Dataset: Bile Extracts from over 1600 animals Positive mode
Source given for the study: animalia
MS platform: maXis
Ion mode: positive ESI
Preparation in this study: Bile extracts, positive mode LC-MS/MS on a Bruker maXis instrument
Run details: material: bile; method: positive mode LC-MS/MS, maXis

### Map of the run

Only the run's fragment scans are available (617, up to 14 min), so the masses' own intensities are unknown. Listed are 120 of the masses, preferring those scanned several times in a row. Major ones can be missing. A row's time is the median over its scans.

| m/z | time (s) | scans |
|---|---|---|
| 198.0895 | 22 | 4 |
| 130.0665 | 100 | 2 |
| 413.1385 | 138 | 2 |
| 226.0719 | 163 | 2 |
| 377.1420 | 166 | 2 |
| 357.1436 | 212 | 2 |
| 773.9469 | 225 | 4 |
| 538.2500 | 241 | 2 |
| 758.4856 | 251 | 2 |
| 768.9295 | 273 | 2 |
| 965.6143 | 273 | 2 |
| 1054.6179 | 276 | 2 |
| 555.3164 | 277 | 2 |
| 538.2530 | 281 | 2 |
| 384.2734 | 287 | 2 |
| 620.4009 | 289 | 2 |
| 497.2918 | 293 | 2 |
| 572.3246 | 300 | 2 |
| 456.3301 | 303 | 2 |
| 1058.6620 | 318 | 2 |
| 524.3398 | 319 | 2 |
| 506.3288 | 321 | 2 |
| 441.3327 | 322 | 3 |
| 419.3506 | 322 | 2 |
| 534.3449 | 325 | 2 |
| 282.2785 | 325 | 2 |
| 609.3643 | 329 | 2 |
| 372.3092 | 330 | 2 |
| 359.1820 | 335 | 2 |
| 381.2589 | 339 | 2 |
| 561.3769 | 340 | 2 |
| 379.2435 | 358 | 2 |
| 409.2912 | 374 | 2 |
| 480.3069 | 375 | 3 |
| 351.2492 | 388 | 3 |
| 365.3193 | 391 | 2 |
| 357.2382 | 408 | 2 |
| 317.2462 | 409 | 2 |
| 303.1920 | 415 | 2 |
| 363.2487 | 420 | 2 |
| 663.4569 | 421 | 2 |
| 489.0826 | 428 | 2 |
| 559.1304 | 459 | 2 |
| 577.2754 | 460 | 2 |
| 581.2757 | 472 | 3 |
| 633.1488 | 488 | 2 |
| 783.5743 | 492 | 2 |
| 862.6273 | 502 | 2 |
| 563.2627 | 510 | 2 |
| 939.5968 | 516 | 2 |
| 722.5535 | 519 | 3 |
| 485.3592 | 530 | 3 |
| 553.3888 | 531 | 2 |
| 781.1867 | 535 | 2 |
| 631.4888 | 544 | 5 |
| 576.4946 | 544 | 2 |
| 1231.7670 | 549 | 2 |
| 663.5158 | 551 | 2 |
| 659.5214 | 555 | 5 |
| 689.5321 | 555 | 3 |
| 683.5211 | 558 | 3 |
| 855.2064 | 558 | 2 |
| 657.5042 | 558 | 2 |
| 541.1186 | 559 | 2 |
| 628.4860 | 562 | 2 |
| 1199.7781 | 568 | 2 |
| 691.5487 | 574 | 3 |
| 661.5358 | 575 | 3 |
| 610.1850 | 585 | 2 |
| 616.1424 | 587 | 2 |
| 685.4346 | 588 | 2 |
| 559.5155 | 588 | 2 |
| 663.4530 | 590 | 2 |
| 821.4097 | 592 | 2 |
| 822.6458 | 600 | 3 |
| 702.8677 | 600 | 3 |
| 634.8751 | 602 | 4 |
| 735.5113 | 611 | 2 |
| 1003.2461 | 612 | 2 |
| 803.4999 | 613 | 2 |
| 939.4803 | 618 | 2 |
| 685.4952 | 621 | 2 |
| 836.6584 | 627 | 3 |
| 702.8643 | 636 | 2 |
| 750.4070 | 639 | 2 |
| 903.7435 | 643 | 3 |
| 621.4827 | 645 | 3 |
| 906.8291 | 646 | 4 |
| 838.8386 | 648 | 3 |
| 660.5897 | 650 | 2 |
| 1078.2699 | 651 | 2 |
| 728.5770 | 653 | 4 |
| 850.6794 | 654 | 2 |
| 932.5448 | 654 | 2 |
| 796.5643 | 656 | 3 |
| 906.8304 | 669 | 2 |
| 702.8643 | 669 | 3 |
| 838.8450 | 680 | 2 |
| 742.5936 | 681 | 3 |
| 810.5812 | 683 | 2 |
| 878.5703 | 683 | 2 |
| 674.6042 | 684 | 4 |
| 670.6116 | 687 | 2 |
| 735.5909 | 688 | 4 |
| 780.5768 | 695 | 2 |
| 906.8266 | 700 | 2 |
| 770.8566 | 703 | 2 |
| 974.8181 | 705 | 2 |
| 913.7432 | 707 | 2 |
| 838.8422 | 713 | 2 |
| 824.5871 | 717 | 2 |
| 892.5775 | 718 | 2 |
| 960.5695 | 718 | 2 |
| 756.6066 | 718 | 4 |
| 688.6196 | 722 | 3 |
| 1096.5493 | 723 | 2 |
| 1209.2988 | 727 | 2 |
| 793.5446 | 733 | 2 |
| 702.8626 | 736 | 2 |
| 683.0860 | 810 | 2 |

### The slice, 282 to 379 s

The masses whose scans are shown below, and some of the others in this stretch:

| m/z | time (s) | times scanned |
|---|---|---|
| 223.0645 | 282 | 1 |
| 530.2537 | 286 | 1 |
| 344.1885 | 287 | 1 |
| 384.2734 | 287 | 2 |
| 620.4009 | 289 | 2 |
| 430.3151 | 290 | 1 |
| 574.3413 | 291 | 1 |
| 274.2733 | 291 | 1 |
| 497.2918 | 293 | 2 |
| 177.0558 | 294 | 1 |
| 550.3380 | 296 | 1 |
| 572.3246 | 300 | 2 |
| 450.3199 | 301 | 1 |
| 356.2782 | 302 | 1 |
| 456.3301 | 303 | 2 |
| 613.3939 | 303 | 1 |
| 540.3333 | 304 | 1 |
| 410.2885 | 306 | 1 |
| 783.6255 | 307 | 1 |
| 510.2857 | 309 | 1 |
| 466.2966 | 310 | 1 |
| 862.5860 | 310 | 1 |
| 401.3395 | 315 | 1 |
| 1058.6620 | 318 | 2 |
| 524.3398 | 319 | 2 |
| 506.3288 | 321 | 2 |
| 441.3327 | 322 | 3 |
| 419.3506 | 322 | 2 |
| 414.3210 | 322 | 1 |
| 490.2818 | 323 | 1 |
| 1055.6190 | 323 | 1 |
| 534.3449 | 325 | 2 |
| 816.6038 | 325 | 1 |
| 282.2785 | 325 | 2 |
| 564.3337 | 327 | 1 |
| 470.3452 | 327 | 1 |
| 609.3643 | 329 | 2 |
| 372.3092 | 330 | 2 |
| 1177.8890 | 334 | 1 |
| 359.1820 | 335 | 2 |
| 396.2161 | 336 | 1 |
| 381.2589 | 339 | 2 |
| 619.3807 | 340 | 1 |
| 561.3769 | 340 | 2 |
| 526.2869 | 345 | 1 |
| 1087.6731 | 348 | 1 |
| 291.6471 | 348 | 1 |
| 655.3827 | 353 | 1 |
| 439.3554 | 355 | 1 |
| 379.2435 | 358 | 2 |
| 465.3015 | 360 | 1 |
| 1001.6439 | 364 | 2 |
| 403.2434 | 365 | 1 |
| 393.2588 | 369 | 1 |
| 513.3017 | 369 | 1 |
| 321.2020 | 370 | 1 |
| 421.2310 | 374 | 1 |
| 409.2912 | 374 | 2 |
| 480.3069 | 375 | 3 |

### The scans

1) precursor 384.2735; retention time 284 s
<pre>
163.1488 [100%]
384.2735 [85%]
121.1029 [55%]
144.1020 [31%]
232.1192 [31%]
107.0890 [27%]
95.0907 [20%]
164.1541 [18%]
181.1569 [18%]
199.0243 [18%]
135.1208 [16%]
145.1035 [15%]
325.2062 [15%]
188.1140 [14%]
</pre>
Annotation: Best ion formula, uncertain: C21H38NO5+. Estimated probability 0.84.
Annotated peaks:
- m/z 121.1029 C9H13+
- m/z 144.1020 C7H14NO2+
- m/z 163.1488 C12H19+
- m/z 232.1192 C10H18NO5+
- m/z 384.2735 C21H38NO5+ (precursor)

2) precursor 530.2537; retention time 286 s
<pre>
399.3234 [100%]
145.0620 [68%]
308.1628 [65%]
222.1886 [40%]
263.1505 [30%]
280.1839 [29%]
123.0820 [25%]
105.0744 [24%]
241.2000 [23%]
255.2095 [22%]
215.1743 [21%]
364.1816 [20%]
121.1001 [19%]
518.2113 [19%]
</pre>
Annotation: By mass alone: 123.0820 C8H11O+.

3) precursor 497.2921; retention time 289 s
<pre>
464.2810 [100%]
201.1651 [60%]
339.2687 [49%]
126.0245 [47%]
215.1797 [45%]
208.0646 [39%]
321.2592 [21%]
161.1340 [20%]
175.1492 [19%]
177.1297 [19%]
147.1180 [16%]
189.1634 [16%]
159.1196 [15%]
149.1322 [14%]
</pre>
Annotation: Ion formula C27H45O6S+; adduct and structure open. Estimated probability 0.95. Class: Steroids and steroid derivatives. This scan alone may not settle the call.
Annotated peaks:
- m/z 147.1180 C11H15+
- m/z 149.1322 C11H17+
- m/z 159.1196 C9H19S+
- m/z 161.1340 C12H17+
- m/z 175.1492 C13H19+
- m/z 189.1634 C14H21+
- m/z 201.1651 C15H21+
- m/z 215.1797 C16H23+
- m/z 339.2687 C24H35O+

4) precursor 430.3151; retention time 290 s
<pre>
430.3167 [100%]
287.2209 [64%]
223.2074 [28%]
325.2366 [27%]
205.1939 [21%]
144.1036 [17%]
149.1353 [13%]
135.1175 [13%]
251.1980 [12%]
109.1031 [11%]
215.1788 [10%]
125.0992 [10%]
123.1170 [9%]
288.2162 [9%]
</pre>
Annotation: Probably CAR 16:1;O2, C23H43NO6, as [M+H]+. This scan alone may not settle the call. Estimated probability 0.77.
Annotated peaks:
- m/z 109.1031 C8H13+
- m/z 123.1170 C9H15+
- m/z 135.1175 C10H15+
- m/z 144.1036 C7H14NO2+
- m/z 205.1939 C15H25+
- m/z 215.1788 C16H23+
- m/z 223.2074 C15H27O+
- m/z 287.2209 C16H31O4+
- m/z 288.2162 C15H30NO4+
- m/z 325.2366 C19H33O4+
- m/z 430.3167 C23H44NO6+ (precursor)

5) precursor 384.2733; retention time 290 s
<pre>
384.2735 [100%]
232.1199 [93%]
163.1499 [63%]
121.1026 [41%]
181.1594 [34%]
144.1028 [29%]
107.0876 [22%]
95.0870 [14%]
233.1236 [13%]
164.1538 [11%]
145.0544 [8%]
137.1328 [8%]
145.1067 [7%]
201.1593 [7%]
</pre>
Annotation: A weak lead: CAR 14:2;O, C21H37NO5, [M+H]+. Estimated probability 0.60.
Annotated peaks:
- m/z 95.0870 C7H11+
- m/z 121.1026 C9H13+
- m/z 137.1328 C10H17+
- m/z 144.1028 C7H14NO2+
- m/z 163.1499 C12H19+
- m/z 181.1594 C12H21O+
- m/z 232.1199 C10H18NO5+
- m/z 384.2735 C21H38NO5+ (precursor)

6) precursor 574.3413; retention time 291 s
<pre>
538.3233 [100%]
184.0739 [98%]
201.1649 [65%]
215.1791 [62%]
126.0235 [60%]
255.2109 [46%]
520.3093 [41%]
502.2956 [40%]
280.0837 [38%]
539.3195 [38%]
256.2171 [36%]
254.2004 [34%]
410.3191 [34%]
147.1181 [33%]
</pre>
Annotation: Losses from the precursor: 2 H2O to 538.3233, 3 H2O to 520.3093. By mass alone: 147.1181 C11H15+.

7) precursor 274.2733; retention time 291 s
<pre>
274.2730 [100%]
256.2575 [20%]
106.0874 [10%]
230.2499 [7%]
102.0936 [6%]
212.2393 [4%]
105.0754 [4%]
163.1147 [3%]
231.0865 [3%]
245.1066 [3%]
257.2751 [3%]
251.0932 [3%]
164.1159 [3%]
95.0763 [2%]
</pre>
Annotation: Best ion formula, uncertain: C16H36NO2+.

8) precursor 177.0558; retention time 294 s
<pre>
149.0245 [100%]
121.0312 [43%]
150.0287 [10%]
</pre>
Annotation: Best ion formula, uncertain: C10H9O3+. This scan alone may not settle the call. Estimated probability 0.85.
Structure candidates for C10H10O4 [M+H-H2O]+, most likely first:
- Monoethyl phthalate, CCOC(=O)c1ccccc1C(=O)O: 48%
- none of these: 52%
Annotated peaks:
- m/z 149.0245 C8H5O3+ (loss of C2H4)

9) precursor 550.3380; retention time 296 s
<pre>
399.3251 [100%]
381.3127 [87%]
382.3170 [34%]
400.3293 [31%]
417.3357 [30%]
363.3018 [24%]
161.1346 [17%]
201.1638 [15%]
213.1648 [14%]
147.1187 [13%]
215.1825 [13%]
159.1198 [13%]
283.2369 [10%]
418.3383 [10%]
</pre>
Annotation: Ion formula C27H52NO8S+; adduct and structure open.

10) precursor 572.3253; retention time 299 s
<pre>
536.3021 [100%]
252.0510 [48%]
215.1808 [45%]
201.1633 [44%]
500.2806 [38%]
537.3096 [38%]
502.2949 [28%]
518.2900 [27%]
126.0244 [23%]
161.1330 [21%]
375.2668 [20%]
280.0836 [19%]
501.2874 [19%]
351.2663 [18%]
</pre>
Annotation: Ion formula C29H50NO8S+; adduct and structure open. Estimated probability 0.97. Class: Steroids and steroid derivatives.
Annotated peaks:
- m/z 161.1330 C12H17+
- m/z 201.1633 C15H21+
- m/z 215.1808 C16H23+
- m/z 375.2668 C27H35O+
- m/z 501.2874 C26H45O7S+ (loss of C3H5NO)
- m/z 536.3021 C29H46NO6S+ (loss of 2 H2O)

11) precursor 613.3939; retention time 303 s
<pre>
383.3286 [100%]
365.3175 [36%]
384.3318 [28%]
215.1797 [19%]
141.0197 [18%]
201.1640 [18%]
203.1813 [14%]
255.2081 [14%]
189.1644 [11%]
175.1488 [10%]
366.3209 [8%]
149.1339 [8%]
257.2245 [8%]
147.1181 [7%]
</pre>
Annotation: Likely formula C33H56O10 ([M+H]+, ion C33H57O10+). Estimated probability 0.97. Class: Steroids and steroid derivatives.
Annotated peaks:
- m/z 141.0197 C6H5O4+
- m/z 147.1181 C11H15+
- m/z 149.1339 C11H17+
- m/z 175.1488 C13H19+
- m/z 189.1644 C14H21+
- m/z 201.1640 C15H21+
- m/z 203.1813 C15H23+
- m/z 215.1797 C16H23+
- m/z 383.3286 C27H43O+

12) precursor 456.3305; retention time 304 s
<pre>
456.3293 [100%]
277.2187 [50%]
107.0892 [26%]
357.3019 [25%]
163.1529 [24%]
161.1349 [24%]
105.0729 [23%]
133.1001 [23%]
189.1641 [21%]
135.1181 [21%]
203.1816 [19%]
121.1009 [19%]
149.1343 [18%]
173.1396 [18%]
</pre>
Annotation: A weak lead: CAR 18:2;O2, C25H45NO6, [M+H]+. This scan alone may not settle the call. Estimated probability 0.60.
Annotated peaks:
- m/z 121.1009 C9H13+
- m/z 133.1001 C10H13+
- m/z 135.1181 C10H15+
- m/z 149.1343 C11H17+
- m/z 189.1641 C14H21+
- m/z 203.1816 C15H23+
- m/z 277.2187 C18H29O2+
- m/z 357.3019 C21H41O4+ (loss of C4H5NO2)
- m/z 456.3293 C25H46NO6+ (precursor)

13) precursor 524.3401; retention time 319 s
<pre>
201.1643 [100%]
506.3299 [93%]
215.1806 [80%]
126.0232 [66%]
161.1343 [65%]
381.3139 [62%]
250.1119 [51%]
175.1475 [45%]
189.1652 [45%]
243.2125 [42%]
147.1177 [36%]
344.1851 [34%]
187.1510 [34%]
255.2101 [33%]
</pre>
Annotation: [M+H-H2O]+ of C29H51NO6S; a weak lead is 3alpha,7alpha-dihydroxy-5beta-cholestan-26-oyl taurine, CC(CCCC(C)C1CCC2C3C(O)CC4CC(O)CCC4(C)C3CCC12C)C(=O)NCCS(=O)(=O)O or something close to it. Estimated probability 0.51.
Structure candidates for C29H51NO6S [M+H-H2O]+, most likely first:
- 3alpha,7alpha-dihydroxy-5beta-cholestan-26-oyl taurine, CC(CCCC(C)C1CCC2C3C(O)CC4CC(O)CCC4(C)C3CCC12C)C(=O)NCCS(=O)(=O)O: 41%
- none of these: 59%
Annotated peaks:
- m/z 126.0232 C2H8NO3S+
- m/z 147.1177 C11H15+
- m/z 161.1343 C12H17+
- m/z 175.1475 C13H19+
- m/z 187.1510 C11H23S+
- m/z 189.1652 C14H21+
- m/z 201.1643 C15H21+
- m/z 215.1806 C16H23+
- m/z 250.1119 C10H20NO4S+
- m/z 255.2101 C19H27+
- m/z 381.3139 C27H41O+
- m/z 506.3299 C29H48NO4S+ (loss of H2O)

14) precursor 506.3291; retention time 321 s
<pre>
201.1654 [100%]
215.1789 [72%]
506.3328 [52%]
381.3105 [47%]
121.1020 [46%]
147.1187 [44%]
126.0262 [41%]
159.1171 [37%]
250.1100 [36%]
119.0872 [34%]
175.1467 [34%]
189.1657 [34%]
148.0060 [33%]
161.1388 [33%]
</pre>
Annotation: Appears at about the same time as scan 13, and together they fit one molecule, C29H51NO6S, as [M+H-H2O]+ there and [M+H-2H2O]+ here. So this ion is probably C29H48NO4S+.
Annotated peaks:
- m/z 119.0872 C9H11+
- m/z 121.1020 C9H13+
- m/z 147.1187 C11H15+
- m/z 159.1171 C12H15+
- m/z 189.1657 C14H21+
- m/z 201.1654 C15H21+
- m/z 215.1789 C16H23+
- m/z 506.3328 C29H48NO4S+ (precursor)

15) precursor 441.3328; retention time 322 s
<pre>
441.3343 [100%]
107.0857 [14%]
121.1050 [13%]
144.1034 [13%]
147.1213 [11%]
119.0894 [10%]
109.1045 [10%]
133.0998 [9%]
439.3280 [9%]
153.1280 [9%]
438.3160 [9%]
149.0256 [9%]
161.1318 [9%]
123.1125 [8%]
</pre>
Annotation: Ion formula C27H46NaO3+; adduct and structure open. This ion alone may not settle the call.

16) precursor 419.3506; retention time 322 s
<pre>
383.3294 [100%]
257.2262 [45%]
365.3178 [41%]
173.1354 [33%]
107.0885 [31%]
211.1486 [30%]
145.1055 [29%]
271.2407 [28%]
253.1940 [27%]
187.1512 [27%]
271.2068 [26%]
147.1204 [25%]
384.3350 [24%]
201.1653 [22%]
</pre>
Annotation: Ion formula C27H47O3+; adduct and structure open. Estimated probability 0.99. Class: Steroids and steroid derivatives.
Structure candidates, most likely first:
- CC(C)=CCCC(C)C1CCC2C3C(O)CC4CC(O)CCC4(C)C3CC(O)C12C as [M+H]+: 15%
- 5beta-cholestane-3alpha,7alpha,12alpha,26-tetrol, CC(CO)CCCC(C)C1CCC2C3C(O)CC4CC(O)CCC4(C)C3CC(O)C12C as [M+H-H2O]+: 4%
- 7alpha,12alpha-dihydroxy-5beta-cholestan-3-one, CC(C)CCCC(C)C1CCC2C3C(O)CC4CC(=O)CCC4(C)C3CC(O)C12C as [M+H]+: 4%
- none of these: 77%
Annotated peaks:
- m/z 201.1653 C15H21+
- m/z 211.1486 C16H19+
- m/z 257.2262 C19H29+
- m/z 271.2407 C20H31+
- m/z 365.3178 C27H41+ (loss of 3 H2O)
- m/z 383.3294 C27H43O+ (loss of 2 H2O)

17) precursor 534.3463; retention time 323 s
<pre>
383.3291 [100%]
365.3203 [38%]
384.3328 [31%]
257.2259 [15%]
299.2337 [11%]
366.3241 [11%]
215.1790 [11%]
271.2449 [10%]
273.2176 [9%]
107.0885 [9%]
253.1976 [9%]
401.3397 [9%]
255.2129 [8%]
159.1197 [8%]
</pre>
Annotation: Ion formula C27H52NO7S+; adduct and structure open. This scan alone may not settle the call.

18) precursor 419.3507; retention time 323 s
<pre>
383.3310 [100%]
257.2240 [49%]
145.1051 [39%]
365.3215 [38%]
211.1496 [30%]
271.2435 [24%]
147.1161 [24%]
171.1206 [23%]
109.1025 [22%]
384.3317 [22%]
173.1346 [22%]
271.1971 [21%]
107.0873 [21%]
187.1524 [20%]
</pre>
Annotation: Ion formula C27H47O3+; adduct and structure open. Estimated probability 1.00.
Structure candidates for C27H46O3 [M+H]+, most likely first:
- 7alpha,12alpha-dihydroxy-5beta-cholestan-3-one, CC(C)CCCC(C)C1CCC2C3C(O)CC4CC(=O)CCC4(C)C3CC(O)C12C: 27%
- none of these: 73%
Annotated peaks:
- m/z 107.0873 C8H11+
- m/z 109.1025 C8H13+
- m/z 147.1161 C11H15+
- m/z 173.1346 C13H17+
- m/z 211.1496 C16H19+
- m/z 271.2435 C20H31+
- m/z 365.3215 C27H41+ (loss of 3 H2O)
- m/z 383.3310 C27H43O+ (loss of 2 H2O)

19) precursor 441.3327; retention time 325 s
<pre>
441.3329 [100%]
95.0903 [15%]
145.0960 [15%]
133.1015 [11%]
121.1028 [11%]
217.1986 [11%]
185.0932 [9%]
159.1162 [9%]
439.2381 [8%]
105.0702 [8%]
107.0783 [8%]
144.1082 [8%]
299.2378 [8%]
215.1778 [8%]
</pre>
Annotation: Ion formula C27H46NaO3+; adduct and structure open. This ion alone may not settle the call.

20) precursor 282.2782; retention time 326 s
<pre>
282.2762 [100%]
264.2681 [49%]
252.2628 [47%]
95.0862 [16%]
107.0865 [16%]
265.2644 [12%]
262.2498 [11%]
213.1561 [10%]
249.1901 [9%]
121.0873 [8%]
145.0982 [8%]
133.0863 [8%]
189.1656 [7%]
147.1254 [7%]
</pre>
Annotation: Losses from the precursor: H2O to 264.2681. By mass alone: 95.0862 C7H11+.

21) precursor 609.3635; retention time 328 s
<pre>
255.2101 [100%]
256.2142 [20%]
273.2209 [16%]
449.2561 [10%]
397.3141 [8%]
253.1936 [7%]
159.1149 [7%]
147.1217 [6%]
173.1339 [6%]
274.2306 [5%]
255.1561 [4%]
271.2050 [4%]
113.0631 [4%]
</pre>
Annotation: Likely formula C33H52O10 ([M+H]+, ion C33H53O10+). Estimated probability 0.95. Class: Steroids and steroid derivatives.
Annotated peaks:
- m/z 173.1339 C13H17+
- m/z 253.1936 C19H25+
- m/z 255.2101 C19H27+
- m/z 271.2050 C19H27O+
- m/z 273.2209 C19H29O+
- m/z 397.3141 C27H41O2+
- m/z 449.2561 C25H37O7+

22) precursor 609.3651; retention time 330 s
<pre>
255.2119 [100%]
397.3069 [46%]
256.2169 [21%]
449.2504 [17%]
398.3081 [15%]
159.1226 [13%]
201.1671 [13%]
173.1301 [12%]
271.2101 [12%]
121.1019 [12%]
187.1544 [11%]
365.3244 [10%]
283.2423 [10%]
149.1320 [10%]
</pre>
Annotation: Ion formula C33H53O10+; adduct and structure open. This scan alone may not settle the call.

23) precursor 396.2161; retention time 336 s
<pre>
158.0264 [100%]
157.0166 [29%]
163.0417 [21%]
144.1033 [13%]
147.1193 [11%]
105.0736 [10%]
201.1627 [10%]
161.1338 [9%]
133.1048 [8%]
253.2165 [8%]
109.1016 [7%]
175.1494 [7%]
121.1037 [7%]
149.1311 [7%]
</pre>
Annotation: By mass alone: 161.1338 C12H17+, 109.1016 C8H13+.

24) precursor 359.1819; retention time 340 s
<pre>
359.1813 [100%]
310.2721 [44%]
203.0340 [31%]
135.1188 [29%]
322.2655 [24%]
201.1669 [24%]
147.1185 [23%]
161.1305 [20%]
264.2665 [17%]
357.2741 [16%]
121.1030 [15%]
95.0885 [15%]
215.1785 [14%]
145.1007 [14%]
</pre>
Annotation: By mass alone: 135.1188 C10H15+, 121.1030 C9H13+.

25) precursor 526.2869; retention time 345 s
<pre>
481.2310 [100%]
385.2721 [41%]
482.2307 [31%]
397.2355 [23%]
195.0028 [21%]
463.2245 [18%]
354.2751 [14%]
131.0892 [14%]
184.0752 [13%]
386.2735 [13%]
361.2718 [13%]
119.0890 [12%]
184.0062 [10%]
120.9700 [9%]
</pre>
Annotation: Best ion formula, uncertain: C27H45NO7P+.

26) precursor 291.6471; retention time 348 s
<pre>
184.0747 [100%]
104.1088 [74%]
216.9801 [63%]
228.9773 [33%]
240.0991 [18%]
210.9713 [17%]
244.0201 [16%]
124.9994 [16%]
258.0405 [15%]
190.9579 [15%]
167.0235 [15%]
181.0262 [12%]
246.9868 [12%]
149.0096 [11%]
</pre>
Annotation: Not annotated.

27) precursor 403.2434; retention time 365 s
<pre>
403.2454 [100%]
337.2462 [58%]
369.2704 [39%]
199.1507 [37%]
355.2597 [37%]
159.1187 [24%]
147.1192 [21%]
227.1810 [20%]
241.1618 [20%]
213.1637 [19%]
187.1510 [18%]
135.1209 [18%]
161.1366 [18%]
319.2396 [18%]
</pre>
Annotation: Unknown.

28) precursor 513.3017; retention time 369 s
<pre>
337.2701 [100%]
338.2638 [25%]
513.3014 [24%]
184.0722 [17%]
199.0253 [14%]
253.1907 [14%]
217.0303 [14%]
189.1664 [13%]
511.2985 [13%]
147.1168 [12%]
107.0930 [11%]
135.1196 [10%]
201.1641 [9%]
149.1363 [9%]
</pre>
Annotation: Likely formula C25H46O9 ([M+Na]+, ion C25H46NaO9+). This scan alone may not settle the call. Estimated probability 0.87.
Annotated peaks:
- m/z 147.1168 C11H15+
- m/z 199.0253 C8H7O6+
- m/z 201.1641 C15H21+
- m/z 337.2701 C19H38NaO3+

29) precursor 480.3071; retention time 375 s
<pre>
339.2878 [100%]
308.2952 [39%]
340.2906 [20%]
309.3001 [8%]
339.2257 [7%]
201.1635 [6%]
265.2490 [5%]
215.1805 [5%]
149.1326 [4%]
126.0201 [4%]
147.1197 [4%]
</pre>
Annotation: [M+H]+ of LPE 18:1, C23H46NO7P (rule-based lipid annotation).
Annotated peaks:
- m/z 126.0201 C5H4NO3+
- m/z 149.1326 C11H17+
- m/z 201.1635 C15H21+
- m/z 215.1805 C16H23+
- m/z 308.2952 C20H38NO+
- m/z 339.2878 C21H39O3+

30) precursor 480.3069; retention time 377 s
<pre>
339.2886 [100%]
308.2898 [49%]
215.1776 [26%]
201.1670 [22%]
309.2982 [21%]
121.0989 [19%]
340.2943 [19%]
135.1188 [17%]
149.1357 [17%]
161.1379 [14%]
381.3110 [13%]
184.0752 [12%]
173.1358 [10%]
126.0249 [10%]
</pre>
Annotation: Ion formula C23H47NO7P+; adduct and structure open.

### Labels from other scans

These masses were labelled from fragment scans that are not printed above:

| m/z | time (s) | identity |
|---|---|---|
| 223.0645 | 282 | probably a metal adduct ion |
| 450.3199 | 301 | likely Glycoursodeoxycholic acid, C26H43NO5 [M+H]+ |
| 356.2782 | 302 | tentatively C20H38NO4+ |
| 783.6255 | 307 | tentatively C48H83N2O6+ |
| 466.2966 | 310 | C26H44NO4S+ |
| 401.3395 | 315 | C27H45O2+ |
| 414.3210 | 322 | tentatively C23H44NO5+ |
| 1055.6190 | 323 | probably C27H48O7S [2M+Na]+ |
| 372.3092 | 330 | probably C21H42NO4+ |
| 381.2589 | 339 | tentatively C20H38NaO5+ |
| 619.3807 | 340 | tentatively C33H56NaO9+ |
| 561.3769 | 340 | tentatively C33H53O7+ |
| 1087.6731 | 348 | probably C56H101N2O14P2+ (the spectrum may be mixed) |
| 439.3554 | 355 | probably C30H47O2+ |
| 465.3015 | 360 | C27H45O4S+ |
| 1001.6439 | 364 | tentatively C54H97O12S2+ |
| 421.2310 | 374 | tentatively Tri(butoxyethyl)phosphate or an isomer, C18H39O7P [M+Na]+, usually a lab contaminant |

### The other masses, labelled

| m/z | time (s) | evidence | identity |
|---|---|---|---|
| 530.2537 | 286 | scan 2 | no label |
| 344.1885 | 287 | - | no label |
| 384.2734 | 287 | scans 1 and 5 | tentatively CAR 14:2;O, C21H37NO5 [M+H]+ |
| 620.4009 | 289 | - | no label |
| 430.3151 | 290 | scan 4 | likely CAR 16:1;O2, C23H43NO6 [M+H]+ |
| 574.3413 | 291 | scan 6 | no label |
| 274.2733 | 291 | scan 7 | tentatively C16H36NO2+ |
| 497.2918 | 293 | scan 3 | probably C27H45O6S+ |
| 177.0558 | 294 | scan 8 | tentatively C10H9O3+ |
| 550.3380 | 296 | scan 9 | probably C27H52NO8S+ |
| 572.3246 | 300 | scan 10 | C29H50NO8S+ |
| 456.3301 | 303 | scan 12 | tentatively CAR 18:2;O2, C25H45NO6 [M+H]+ |
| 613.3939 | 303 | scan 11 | probably C33H56O10 [M+H]+ |
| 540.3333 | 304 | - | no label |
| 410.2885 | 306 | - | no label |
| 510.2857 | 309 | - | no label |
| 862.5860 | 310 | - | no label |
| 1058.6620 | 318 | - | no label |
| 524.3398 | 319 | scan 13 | tentatively 3alpha,7alpha-dihydroxy-5beta-cholestan-26-oyl taurine or an isomer, C29H51NO6S [M+H-H2O]+ |
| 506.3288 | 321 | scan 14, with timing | probably [M+H-2H2O]+ of the molecule that gives 524.3398 (C29H51NO6S) |
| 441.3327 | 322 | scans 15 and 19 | probably C27H46NaO3+ |
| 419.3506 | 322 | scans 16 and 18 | C27H47O3+ |
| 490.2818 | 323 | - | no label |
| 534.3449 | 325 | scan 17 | probably C27H52NO7S+ |
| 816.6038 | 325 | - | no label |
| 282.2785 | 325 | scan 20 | no label |
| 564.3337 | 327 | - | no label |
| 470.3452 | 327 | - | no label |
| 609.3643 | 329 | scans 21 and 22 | probably C33H52O10 [M+H]+ |
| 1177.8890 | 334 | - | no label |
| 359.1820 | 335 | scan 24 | no label |
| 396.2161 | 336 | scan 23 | no label |
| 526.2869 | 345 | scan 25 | tentatively C27H45NO7P+ |
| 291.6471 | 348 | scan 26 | no label |
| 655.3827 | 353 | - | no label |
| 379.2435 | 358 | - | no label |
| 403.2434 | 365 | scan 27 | no label |
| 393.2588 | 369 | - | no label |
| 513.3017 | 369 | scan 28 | probably C25H46O9 [M+Na]+ |
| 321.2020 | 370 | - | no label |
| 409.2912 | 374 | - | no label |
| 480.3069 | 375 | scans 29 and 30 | LPE 18:1, C23H46NO7P [M+H]+ |

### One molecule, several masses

- At 319 s, 2 masses probably come from one molecule, tentatively 3alpha,7alpha-dihydroxy-5beta-cholestan-26-oyl taurine or an isomer (C29H51NO6S): 524.3398 [M+H-H2O]+ and 506.3288 [M+H-2H2O]+.